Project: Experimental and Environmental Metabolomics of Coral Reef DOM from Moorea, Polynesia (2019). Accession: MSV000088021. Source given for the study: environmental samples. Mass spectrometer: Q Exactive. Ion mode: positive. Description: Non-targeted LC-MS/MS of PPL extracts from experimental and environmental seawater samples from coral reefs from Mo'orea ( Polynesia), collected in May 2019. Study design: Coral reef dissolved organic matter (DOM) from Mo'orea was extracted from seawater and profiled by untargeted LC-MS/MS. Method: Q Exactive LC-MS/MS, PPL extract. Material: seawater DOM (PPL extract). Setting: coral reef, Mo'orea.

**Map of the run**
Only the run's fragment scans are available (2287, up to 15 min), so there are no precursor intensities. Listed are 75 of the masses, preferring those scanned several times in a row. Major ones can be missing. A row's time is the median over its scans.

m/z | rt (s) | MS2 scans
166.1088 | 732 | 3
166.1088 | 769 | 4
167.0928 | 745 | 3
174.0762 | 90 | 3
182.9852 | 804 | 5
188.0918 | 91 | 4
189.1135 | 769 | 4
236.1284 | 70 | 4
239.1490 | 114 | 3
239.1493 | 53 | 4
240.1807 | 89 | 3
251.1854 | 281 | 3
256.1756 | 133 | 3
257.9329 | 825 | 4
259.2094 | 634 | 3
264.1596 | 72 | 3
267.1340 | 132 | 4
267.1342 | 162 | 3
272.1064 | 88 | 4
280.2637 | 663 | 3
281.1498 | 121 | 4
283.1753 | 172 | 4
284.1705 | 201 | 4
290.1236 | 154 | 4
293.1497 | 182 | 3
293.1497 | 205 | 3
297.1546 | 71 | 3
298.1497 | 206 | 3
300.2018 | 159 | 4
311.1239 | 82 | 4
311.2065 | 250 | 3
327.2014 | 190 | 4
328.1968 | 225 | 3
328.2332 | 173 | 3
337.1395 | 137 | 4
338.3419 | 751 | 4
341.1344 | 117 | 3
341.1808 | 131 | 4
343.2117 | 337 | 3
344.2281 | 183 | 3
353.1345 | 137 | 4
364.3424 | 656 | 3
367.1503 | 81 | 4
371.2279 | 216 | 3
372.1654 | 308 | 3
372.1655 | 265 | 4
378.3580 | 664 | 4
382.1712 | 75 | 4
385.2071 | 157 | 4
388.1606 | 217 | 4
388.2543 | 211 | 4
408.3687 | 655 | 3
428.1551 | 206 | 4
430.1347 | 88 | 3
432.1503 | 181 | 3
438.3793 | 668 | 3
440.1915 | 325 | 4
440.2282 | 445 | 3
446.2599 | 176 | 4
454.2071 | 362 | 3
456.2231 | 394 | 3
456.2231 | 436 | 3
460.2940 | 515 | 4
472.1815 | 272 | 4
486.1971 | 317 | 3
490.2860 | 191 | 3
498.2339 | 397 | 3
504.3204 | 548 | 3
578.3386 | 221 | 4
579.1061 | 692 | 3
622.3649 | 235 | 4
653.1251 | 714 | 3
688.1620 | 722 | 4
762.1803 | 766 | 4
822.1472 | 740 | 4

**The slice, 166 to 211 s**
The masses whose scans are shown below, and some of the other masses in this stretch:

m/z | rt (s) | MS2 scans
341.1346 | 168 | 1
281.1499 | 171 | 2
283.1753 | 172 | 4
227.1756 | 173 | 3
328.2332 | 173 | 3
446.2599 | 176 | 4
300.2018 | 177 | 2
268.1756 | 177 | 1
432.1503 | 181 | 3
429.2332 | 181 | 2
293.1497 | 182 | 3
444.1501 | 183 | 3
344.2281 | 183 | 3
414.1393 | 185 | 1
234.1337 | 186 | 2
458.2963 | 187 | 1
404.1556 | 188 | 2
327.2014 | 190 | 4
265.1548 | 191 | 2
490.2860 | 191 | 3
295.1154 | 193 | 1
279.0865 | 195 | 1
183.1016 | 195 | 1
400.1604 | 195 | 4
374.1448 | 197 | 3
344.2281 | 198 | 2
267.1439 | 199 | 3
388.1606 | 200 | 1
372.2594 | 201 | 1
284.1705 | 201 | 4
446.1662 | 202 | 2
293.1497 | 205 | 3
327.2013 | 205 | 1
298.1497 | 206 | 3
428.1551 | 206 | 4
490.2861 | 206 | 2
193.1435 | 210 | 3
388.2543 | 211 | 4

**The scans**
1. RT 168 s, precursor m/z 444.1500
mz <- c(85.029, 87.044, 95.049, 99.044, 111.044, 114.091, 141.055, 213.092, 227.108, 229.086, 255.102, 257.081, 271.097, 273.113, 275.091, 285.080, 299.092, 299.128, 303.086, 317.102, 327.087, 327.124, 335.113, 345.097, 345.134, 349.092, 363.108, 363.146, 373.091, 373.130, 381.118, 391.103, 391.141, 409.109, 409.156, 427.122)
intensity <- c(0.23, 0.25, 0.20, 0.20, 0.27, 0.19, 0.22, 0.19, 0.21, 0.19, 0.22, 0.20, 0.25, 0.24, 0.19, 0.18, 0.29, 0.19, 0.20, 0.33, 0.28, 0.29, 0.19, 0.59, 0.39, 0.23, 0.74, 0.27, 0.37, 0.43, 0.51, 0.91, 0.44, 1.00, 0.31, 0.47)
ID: Likely formula C19H22O11 ([M+NH4]+, ion C19H26NO11+). (p = 0.96).
Peak assignments: 391.103: C19H19O9+ (loss of 2 H2O + NH3); 381.118: C18H21O9+ (loss of CH5NO2); 373.091: C19H17O8+; 363.108: C18H19O8+; 349.092: C17H17O8+; 345.097: C18H17O7+; 335.113: C17H19O7+; 327.087: C18H15O6+; 317.102: C17H17O6+; 303.086: C16H15O6+; 299.128: C18H19O4+; 299.092: C17H15O5+; 275.091: C15H15O5+; 273.113: C16H17O4+; 271.097: C16H15O4+; 255.102: C16H15O3+; 229.086: C14H13O3+; 227.108: C15H15O2+; 213.092: C14H13O2+; 141.055: C7H9O3+; 111.044: C6H7O2+; 99.044: C5H7O2+; 95.049: C6H7O+; 87.044: C4H7O2+; 85.029: C4H5O2+

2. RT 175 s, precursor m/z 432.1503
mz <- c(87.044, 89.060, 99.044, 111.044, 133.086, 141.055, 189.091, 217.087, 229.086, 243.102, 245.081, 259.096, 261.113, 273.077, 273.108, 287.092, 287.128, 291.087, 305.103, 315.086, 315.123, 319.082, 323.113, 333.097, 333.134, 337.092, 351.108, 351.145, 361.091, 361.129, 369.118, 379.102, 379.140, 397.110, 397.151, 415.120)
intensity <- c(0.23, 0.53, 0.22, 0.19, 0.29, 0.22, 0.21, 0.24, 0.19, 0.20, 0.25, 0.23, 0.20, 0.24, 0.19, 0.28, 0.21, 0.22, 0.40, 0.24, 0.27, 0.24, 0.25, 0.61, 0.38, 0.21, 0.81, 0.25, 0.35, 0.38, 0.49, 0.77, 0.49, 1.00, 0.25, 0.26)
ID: Likely formula C18H22O11 ([M+NH4]+, ion C18H26NO11+). (p = 0.90).
Peak assignments: 379.102: C18H19O9+ (loss of 2 H2O + NH3); 369.118: C17H21O9+ (loss of CH5NO2); 361.091: C18H17O8+; 351.108: C17H19O8+; 337.092: C16H17O8+; 333.097: C17H17O7+; 323.113: C16H19O7+; 319.082: C16H15O7+; 315.086: C17H15O6+; 305.103: C16H17O6+; 291.087: C15H15O6+; 287.128: C17H19O4+; 287.092: C16H15O5+; 273.077: C15H13O5+; 261.113: C15H17O4+; 259.096: C15H15O4+; 243.102: C15H15O3+; 229.086: C14H13O3+; 217.087: C13H13O3+; 189.091: C12H13O2+; 141.055: C7H9O3+; 133.086: C6H13O3+; 111.044: C6H7O2+; 99.044: C5H7O2+; 89.060: C4H9O2+; 87.044: C4H7O2+

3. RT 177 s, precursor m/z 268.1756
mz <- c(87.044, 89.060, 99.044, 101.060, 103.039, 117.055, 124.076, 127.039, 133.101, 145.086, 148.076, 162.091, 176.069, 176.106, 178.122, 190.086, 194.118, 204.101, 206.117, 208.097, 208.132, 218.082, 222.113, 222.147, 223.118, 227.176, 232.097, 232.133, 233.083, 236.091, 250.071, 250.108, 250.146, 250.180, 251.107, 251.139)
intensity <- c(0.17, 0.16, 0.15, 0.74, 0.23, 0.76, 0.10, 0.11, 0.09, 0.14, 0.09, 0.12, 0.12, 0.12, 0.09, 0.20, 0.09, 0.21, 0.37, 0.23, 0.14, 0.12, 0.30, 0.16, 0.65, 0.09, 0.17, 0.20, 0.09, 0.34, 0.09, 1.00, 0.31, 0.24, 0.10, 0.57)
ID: Best ion formula, uncertain: C11H26NO6+. A better scan would help confirm this.

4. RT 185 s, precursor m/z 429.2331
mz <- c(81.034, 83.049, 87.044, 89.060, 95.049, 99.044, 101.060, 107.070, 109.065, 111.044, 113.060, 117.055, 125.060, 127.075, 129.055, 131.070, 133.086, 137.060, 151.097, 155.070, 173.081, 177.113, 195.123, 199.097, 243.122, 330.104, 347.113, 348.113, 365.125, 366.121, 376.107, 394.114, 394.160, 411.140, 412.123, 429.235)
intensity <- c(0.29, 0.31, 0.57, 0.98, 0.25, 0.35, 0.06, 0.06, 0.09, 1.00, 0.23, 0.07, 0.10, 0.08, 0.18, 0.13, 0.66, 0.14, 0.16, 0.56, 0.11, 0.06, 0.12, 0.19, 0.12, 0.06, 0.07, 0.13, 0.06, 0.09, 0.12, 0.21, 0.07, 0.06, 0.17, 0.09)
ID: Likely formula C18H36O11 ([M+H]+, ion C18H37O11+). (p = 0.81).
Peak assignments: 429.235: C18H37O11+ precursor; 199.097: C10H15O4+; 195.123: C8H19O5+; 177.113: C8H17O4+; 173.081: C8H13O4+; 155.070: C8H11O3+; 151.097: C6H15O4+; 137.060: C8H9O2+; 133.086: C6H13O3+; 131.070: C6H11O3+; 129.055: C6H9O3+; 127.075: C7H11O2+; 125.060: C7H9O2+; 117.055: C5H9O3+; 113.060: C6H9O2+; 111.044: C6H7O2+; 109.065: C7H9O+; 107.070: C4H11O3+; 101.060: C5H9O2+; 99.044: C5H7O2+; 95.049: C6H7O+; 89.060: C4H9O2+; 87.044: C4H7O2+; 83.049: C5H7O+; 81.034: C5H5O+

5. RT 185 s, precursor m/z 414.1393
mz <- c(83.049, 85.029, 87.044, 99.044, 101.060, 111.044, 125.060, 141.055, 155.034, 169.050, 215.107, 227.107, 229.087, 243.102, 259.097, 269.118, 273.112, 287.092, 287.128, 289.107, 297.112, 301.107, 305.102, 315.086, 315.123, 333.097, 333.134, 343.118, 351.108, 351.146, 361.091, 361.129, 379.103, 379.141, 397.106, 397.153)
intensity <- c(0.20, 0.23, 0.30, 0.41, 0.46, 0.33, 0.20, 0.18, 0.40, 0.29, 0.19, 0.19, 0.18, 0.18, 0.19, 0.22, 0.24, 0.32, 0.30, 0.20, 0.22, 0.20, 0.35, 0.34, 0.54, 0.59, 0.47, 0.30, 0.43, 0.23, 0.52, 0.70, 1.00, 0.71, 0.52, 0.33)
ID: Likely formula C18H20O10 ([M+NH4]+, ion C18H24NO10+). (p = 0.87).
Peak assignments: 379.103: C18H19O9+ (loss of H2O + NH3); 361.091: C18H17O8+ (loss of 2 H2O + NH3); 351.108: C17H19O8+ (loss of CH5NO2); 333.097: C17H17O7+; 315.086: C17H15O6+; 305.102: C16H17O6+; 301.107: C17H17O5+; 289.107: C16H17O5+; 287.128: C17H19O4+; 287.092: C16H15O5+; 273.112: C16H17O4+; 269.118: C17H17O3+; 259.097: C15H15O4+; 243.102: C15H15O3+; 229.087: C14H13O3+; 227.107: C15H15O2+; 215.107: C14H15O2+; 169.050: C8H9O4+; 155.034: C7H7O4+; 141.055: C7H9O3+; 125.060: C7H9O2+; 111.044: C6H7O2+; 101.060: C5H9O2+; 99.044: C5H7O2+; 87.044: C4H7O2+; 85.029: C4H5O2+; 83.049: C5H7O+

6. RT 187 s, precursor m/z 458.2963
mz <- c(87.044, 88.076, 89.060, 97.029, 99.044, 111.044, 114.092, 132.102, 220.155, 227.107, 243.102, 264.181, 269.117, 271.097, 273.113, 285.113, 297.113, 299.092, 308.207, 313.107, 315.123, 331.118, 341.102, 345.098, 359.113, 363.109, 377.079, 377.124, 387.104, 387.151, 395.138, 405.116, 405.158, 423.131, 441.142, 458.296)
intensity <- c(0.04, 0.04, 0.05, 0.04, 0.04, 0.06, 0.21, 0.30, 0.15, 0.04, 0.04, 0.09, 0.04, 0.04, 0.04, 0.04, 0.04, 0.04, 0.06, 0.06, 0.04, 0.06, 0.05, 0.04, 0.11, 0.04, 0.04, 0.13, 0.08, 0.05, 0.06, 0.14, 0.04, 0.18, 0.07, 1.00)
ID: Best ion formula, uncertain: C20H44NO10+. Another ion of the same compound would help confirm this.

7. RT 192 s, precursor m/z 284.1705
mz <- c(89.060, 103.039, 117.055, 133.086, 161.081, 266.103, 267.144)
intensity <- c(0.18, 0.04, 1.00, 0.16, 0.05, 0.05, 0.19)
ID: Tentatively COC(=O)COCCOCCOCCOCCO (C11H22O7, [M+NH4]+). (p = 0.69).
Ranked candidates for C11H22O7 [M+NH4]+: 69% COC(=O)COCCOCCOCCOCCO; 31% not listed
Peak assignments: 267.144: C11H23O7+ (loss of NH3); 133.086: C6H13O3+; 117.055: C5H9O3+; 103.039: C4H7O3+; 89.060: C4H9O2+

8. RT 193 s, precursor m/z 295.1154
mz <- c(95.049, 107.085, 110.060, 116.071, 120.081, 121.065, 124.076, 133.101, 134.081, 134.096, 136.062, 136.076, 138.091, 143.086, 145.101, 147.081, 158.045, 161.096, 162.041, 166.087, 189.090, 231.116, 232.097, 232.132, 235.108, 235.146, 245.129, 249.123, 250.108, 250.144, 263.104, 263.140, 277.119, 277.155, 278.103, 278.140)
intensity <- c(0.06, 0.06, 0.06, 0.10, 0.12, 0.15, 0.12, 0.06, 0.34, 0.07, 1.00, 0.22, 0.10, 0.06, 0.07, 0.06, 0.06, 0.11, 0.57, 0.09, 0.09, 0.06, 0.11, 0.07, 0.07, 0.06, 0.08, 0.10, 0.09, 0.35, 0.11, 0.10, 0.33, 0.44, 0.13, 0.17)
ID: Likely formula C11H14N6O4 ([M+H]+, ion C11H15N6O4+). A better scan would help confirm this. (p = 0.81).
Ranked candidates for C11H14N6O4 [M+H]+: 7% NC(=O)Nc1ncnc2c1ncn2C1CC(O)C(CO)O1; 3% O=C(Nc1ncnc2nc[nH]c12)NC1COC(CO)C1O (in silico); 90% not listed
Peak assignments: 162.041: C6H4N5O+; 158.045: C6H8NO4+; 138.091: C8H12NO+; 136.076: C8H10NO+; 136.062: C5H6N5+; 134.081: C5H12NO3+; 124.076: C7H10NO+; 120.081: C8H10N+; 116.071: C5H10NO2+; 110.060: C6H8NO+; 95.049: C6H7O+

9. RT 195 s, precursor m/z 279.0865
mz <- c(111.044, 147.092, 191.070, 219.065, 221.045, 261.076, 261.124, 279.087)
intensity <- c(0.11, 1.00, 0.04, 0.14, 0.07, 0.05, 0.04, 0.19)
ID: Best ion formula, uncertain: C14H15O6+. Some main peaks are unassigned, so the spectrum may be mixed.

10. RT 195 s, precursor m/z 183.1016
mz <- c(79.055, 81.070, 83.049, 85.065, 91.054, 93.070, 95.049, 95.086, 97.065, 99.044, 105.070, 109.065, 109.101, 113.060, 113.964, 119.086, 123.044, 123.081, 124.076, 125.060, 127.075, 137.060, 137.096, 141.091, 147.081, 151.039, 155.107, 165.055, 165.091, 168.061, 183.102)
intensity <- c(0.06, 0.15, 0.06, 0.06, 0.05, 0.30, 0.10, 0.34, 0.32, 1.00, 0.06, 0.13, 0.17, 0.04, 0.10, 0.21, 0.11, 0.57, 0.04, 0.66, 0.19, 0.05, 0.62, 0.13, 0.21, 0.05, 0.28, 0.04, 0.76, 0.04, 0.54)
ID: Composition C10H15O3+; not identified further. (p = 1.00).
Peak assignments: 183.102: C10H15O3+ precursor; 165.091: C10H13O2+ (loss of H2O); 155.107: C9H15O2+ (loss of CO); 147.081: C10H11O+ (loss of 2 H2O); 141.091: C8H13O2+ (loss of C2H2O); 137.096: C9H13O+ (loss of CH2O2); 137.060: C8H9O2+ (loss of C2H6O); 127.075: C7H11O2+ (loss of C3H4O); 125.060: C7H9O2+ (loss of C3H6O); 123.081: C8H11O+ (loss of C2H4O2); 123.044: C7H7O2+ (loss of C3H8O); 119.086: C9H11+ (loss of CH2O2 + H2O); 113.060: C6H9O2+ (loss of C4H6O); 109.101: C8H13+ (loss of C2H2O3); 109.065: C7H9O+ (loss of C3H6O2); 105.070: C8H9+ (loss of C2H6O3); 99.044: C5H7O2+ (loss of C5H8O); 97.065: C6H9O+ (loss of C4H6O2); 95.086: C7H11+ (loss of C3H4O3); 95.049: C6H7O+ (loss of C4H8O2); 93.070: C7H9+ (loss of C3H6O3); 91.054: C7H7+ (loss of C3H8O3); 85.065: C5H9O+ (loss of C5H6O2); 83.049: C5H7O+; 81.070: C6H9+; 79.055: C6H7+

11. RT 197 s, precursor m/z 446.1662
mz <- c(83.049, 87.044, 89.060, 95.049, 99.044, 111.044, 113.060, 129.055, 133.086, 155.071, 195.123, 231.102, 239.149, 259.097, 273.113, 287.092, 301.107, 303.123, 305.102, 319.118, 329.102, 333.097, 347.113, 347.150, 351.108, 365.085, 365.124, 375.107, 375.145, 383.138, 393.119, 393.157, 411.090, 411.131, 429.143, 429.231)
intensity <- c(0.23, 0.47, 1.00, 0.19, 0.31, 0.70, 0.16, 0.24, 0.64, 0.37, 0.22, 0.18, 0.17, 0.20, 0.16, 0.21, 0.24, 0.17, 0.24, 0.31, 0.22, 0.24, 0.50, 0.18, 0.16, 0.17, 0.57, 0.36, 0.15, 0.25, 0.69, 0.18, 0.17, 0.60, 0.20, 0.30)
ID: Likely formula C19H24O11 ([M+NH4]+, ion C19H28NO11+). (p = 0.88).
Peak assignments: 393.119: C19H21O9+ (loss of 2 H2O + NH3); 375.107: C19H19O8+; 365.124: C18H21O8+; 351.108: C17H19O8+; 347.113: C18H19O7+; 333.097: C17H17O7+; 329.102: C18H17O6+; 319.118: C17H19O6+; 305.102: C16H17O6+; 303.123: C17H19O5+; 301.107: C17H17O5+; 287.092: C16H15O5+; 273.113: C16H17O4+; 239.149: C10H23O6+; 231.102: C14H15O3+; 195.123: C8H19O5+; 155.071: C8H11O3+; 133.086: C6H13O3+; 129.055: C6H9O3+; 113.060: C6H9O2+; 111.044: C6H7O2+; 99.044: C5H7O2+; 95.049: C6H7O+; 89.060: C4H9O2+; 87.044: C4H7O2+; 83.049: C5H7O+

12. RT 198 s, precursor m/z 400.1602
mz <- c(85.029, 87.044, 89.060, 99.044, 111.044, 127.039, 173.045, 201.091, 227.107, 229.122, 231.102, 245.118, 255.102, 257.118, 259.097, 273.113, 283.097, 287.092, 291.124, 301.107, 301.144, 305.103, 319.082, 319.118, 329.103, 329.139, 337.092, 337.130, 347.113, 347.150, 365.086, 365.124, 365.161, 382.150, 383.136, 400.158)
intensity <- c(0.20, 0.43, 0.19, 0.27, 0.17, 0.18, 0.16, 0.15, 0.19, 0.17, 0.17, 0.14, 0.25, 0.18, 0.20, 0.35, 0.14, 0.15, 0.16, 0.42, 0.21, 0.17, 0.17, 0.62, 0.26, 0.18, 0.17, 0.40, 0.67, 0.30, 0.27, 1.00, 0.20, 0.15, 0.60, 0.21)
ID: Likely formula C18H22O9 ([M+NH4]+, ion C18H26NO9+). (p = 0.94).
Peak assignments: 400.158: C18H26NO9+ precursor; 382.150: C18H24NO8+ (loss of H2O); 365.124: C18H21O8+ (loss of H2O + NH3); 347.113: C18H19O7+ (loss of 2 H2O + NH3); 337.130: C17H21O7+ (loss of CH5NO2); 337.092: C16H17O8+; 329.103: C18H17O6+; 319.118: C17H19O6+; 319.082: C16H15O7+; 305.103: C16H17O6+; 301.107: C17H17O5+; 291.124: C16H19O5+; 287.092: C16H15O5+; 283.097: C17H15O4+; 273.113: C16H17O4+; 259.097: C15H15O4+; 257.118: C16H17O3+; 255.102: C16H15O3+; 245.118: C15H17O3+; 231.102: C14H15O3+; 229.122: C15H17O2+; 227.107: C15H15O2+; 201.091: C13H13O2+; 173.045: C7H9O5+; 127.039: C6H7O3+; 111.044: C6H7O2+; 99.044: C5H7O2+; 89.060: C4H9O2+; 87.044: C4H7O2+; 85.029: C4H5O2+

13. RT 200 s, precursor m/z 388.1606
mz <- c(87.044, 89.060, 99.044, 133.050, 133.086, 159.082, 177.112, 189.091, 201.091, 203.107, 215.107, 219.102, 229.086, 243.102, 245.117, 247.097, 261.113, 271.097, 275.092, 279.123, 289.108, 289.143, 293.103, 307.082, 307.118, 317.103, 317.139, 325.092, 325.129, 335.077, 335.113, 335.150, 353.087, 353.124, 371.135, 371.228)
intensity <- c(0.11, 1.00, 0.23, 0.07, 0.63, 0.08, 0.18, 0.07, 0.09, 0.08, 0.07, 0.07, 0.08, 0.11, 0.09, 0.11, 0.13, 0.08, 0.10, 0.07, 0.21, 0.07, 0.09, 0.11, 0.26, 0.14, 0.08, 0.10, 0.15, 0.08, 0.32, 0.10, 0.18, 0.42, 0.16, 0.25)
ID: Likely formula C17H22O9 ([M+NH4]+, ion C17H26NO9+). (p = 0.99).
Peak assignments: 371.135: C17H23O9+ (loss of NH3); 353.124: C17H21O8+ (loss of H2O + NH3); 335.113: C17H19O7+ (loss of 2 H2O + NH3); 325.129: C16H21O7+ (loss of CH5NO2); 325.092: C15H17O8+; 317.103: C17H17O6+; 307.118: C16H19O6+; 307.082: C15H15O7+; 293.103: C15H17O6+; 289.108: C16H17O5+; 279.123: C15H19O5+; 275.092: C15H15O5+; 271.097: C16H15O4+; 261.113: C15H17O4+; 247.097: C14H15O4+; 245.117: C15H17O3+; 243.102: C15H15O3+; 229.086: C14H13O3+; 219.102: C13H15O3+; 215.107: C14H15O2+; 203.107: C13H15O2+; 201.091: C13H13O2+; 189.091: C12H13O2+; 177.112: C8H17O4+; 133.086: C6H13O3+; 133.050: C5H9O4+; 99.044: C5H7O2+; 89.060: C4H9O2+; 87.044: C4H7O2+

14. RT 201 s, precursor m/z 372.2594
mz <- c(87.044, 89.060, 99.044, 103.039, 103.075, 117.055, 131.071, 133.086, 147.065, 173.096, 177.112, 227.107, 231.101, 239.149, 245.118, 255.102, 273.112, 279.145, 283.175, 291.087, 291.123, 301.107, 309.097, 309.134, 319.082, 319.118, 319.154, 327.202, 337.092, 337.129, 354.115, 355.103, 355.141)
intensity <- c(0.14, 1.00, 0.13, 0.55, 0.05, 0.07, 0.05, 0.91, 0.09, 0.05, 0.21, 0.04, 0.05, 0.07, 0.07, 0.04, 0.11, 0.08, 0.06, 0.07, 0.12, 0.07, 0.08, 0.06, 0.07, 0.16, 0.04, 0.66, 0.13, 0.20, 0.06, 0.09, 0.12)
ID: Likely formula C16H34O8 ([M+NH4]+, ion C16H38NO8+). (p = 0.92).
Ranked candidates for C16H34O8 [M+NH4]+: 20% CCOCCOCCOCCOCCOCCOCCOCCO; 80% not listed
Peak assignments: 327.202: C14H31O8+ (loss of C2H7N); 283.175: C12H27O7+ (loss of C4H11NO); 239.149: C10H23O6+; 177.112: C8H17O4+; 173.096: C12H13O+; 147.065: C6H11O4+; 133.086: C6H13O3+; 131.071: C6H11O3+; 117.055: C5H9O3+; 103.075: C5H11O2+; 103.039: C4H7O3+; 99.044: C5H7O2+; 89.060: C4H9O2+; 87.044: C4H7O2+

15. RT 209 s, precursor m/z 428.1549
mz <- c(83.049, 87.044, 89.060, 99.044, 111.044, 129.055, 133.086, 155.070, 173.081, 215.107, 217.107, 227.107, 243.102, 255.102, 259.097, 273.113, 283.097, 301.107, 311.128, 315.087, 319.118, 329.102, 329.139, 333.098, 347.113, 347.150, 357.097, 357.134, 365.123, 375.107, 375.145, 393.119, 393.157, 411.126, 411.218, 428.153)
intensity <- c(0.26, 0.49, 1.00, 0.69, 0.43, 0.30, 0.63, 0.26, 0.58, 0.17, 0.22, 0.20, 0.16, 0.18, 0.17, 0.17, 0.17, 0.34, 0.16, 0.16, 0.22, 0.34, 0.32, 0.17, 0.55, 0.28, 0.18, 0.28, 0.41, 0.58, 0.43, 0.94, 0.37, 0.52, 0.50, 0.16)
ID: Likely formula C19H22O10 ([M+NH4]+, ion C19H26NO10+). (p = 0.94).
Peak assignments: 428.153: C19H26NO10+ precursor; 393.119: C19H21O9+ (loss of H2O + NH3); 375.107: C19H19O8+ (loss of 2 H2O + NH3); 365.123: C18H21O8+ (loss of CH5NO2); 357.097: C19H17O7+; 347.113: C18H19O7+; 333.098: C17H17O7+; 329.102: C18H17O6+; 319.118: C17H19O6+; 315.087: C17H15O6+; 301.107: C17H17O5+; 283.097: C17H15O4+; 273.113: C16H17O4+; 259.097: C15H15O4+; 255.102: C16H15O3+; 243.102: C15H15O3+; 227.107: C15H15O2+; 217.107: C10H17O5+; 215.107: C14H15O2+; 173.081: C8H13O4+; 155.070: C8H11O3+; 133.086: C6H13O3+; 129.055: C6H9O3+; 111.044: C6H7O2+; 99.044: C5H7O2+; 89.060: C4H9O2+; 87.044: C4H7O2+; 83.049: C5H7O+

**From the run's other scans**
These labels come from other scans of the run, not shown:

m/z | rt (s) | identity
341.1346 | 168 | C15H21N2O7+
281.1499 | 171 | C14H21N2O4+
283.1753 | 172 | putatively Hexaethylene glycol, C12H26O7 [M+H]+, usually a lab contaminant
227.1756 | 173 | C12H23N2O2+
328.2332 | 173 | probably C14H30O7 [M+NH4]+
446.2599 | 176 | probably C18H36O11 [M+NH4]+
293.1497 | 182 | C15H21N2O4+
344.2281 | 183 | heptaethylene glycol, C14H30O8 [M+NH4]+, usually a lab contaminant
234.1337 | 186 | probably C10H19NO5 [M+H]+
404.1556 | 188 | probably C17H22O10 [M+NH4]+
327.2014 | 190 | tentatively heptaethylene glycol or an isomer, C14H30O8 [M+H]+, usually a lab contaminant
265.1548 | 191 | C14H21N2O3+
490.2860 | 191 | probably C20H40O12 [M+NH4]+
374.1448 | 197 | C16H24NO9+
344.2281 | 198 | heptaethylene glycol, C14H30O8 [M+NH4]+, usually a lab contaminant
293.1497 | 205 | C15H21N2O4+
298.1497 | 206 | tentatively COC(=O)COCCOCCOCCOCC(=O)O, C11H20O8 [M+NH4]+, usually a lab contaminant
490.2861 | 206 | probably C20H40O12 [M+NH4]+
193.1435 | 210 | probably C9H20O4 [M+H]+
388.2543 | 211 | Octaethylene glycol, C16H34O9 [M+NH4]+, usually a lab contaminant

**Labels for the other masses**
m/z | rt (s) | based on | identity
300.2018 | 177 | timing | probably [M+NH4]+ of the molecule that gives 283.1753 (putatively Hexaethylene glycol), usually a lab contaminant
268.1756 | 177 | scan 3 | tentatively C11H26NO6+
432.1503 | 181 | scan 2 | probably C18H22O11 [M+NH4]+
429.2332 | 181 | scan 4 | probably C18H36O11 [M+H]+
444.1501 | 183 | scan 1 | probably C19H22O11 [M+NH4]+
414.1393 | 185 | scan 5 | probably C18H20O10 [M+NH4]+
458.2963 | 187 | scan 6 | tentatively C20H44NO10+
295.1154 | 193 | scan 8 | probably C11H14N6O4 [M+H]+
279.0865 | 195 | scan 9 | tentatively C14H15O6+ (the spectrum may be mixed)
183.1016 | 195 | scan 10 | C10H15O3+
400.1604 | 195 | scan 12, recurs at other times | probably C18H22O9 [M+NH4]+ (perhaps background, or a peak's tail)
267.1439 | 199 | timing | probably [M+H]+ of the molecule that gives 284.1705 (tentatively COC(=O)COCCOCCOCCOCCO), usually a lab contaminant
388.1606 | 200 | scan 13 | probably C17H22O9 [M+NH4]+
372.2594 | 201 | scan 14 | probably C16H34O8 [M+NH4]+
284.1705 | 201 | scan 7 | tentatively COC(=O)COCCOCCOCCOCCO, C11H22O7 [M+NH4]+, usually a lab contaminant
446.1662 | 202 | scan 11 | probably C19H24O11 [M+NH4]+
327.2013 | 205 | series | likely a PEG-type polymer or detergent, in a series with steps of C2H4O
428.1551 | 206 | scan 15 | probably C19H22O10 [M+NH4]+

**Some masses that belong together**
- At 172 s, 2 masses probably come from one molecule, putatively Hexaethylene glycol (C12H26O7), usually a lab contaminant: 283.1753 [M+H]+ and 300.2018 [M+NH4]+.
- At 201 s, 2 masses probably come from one molecule, tentatively COC(=O)COCCOCCOCCOCCO (C11H22O7), usually a lab contaminant: 284.1705 [M+NH4]+ and 267.1439 [M+H]+.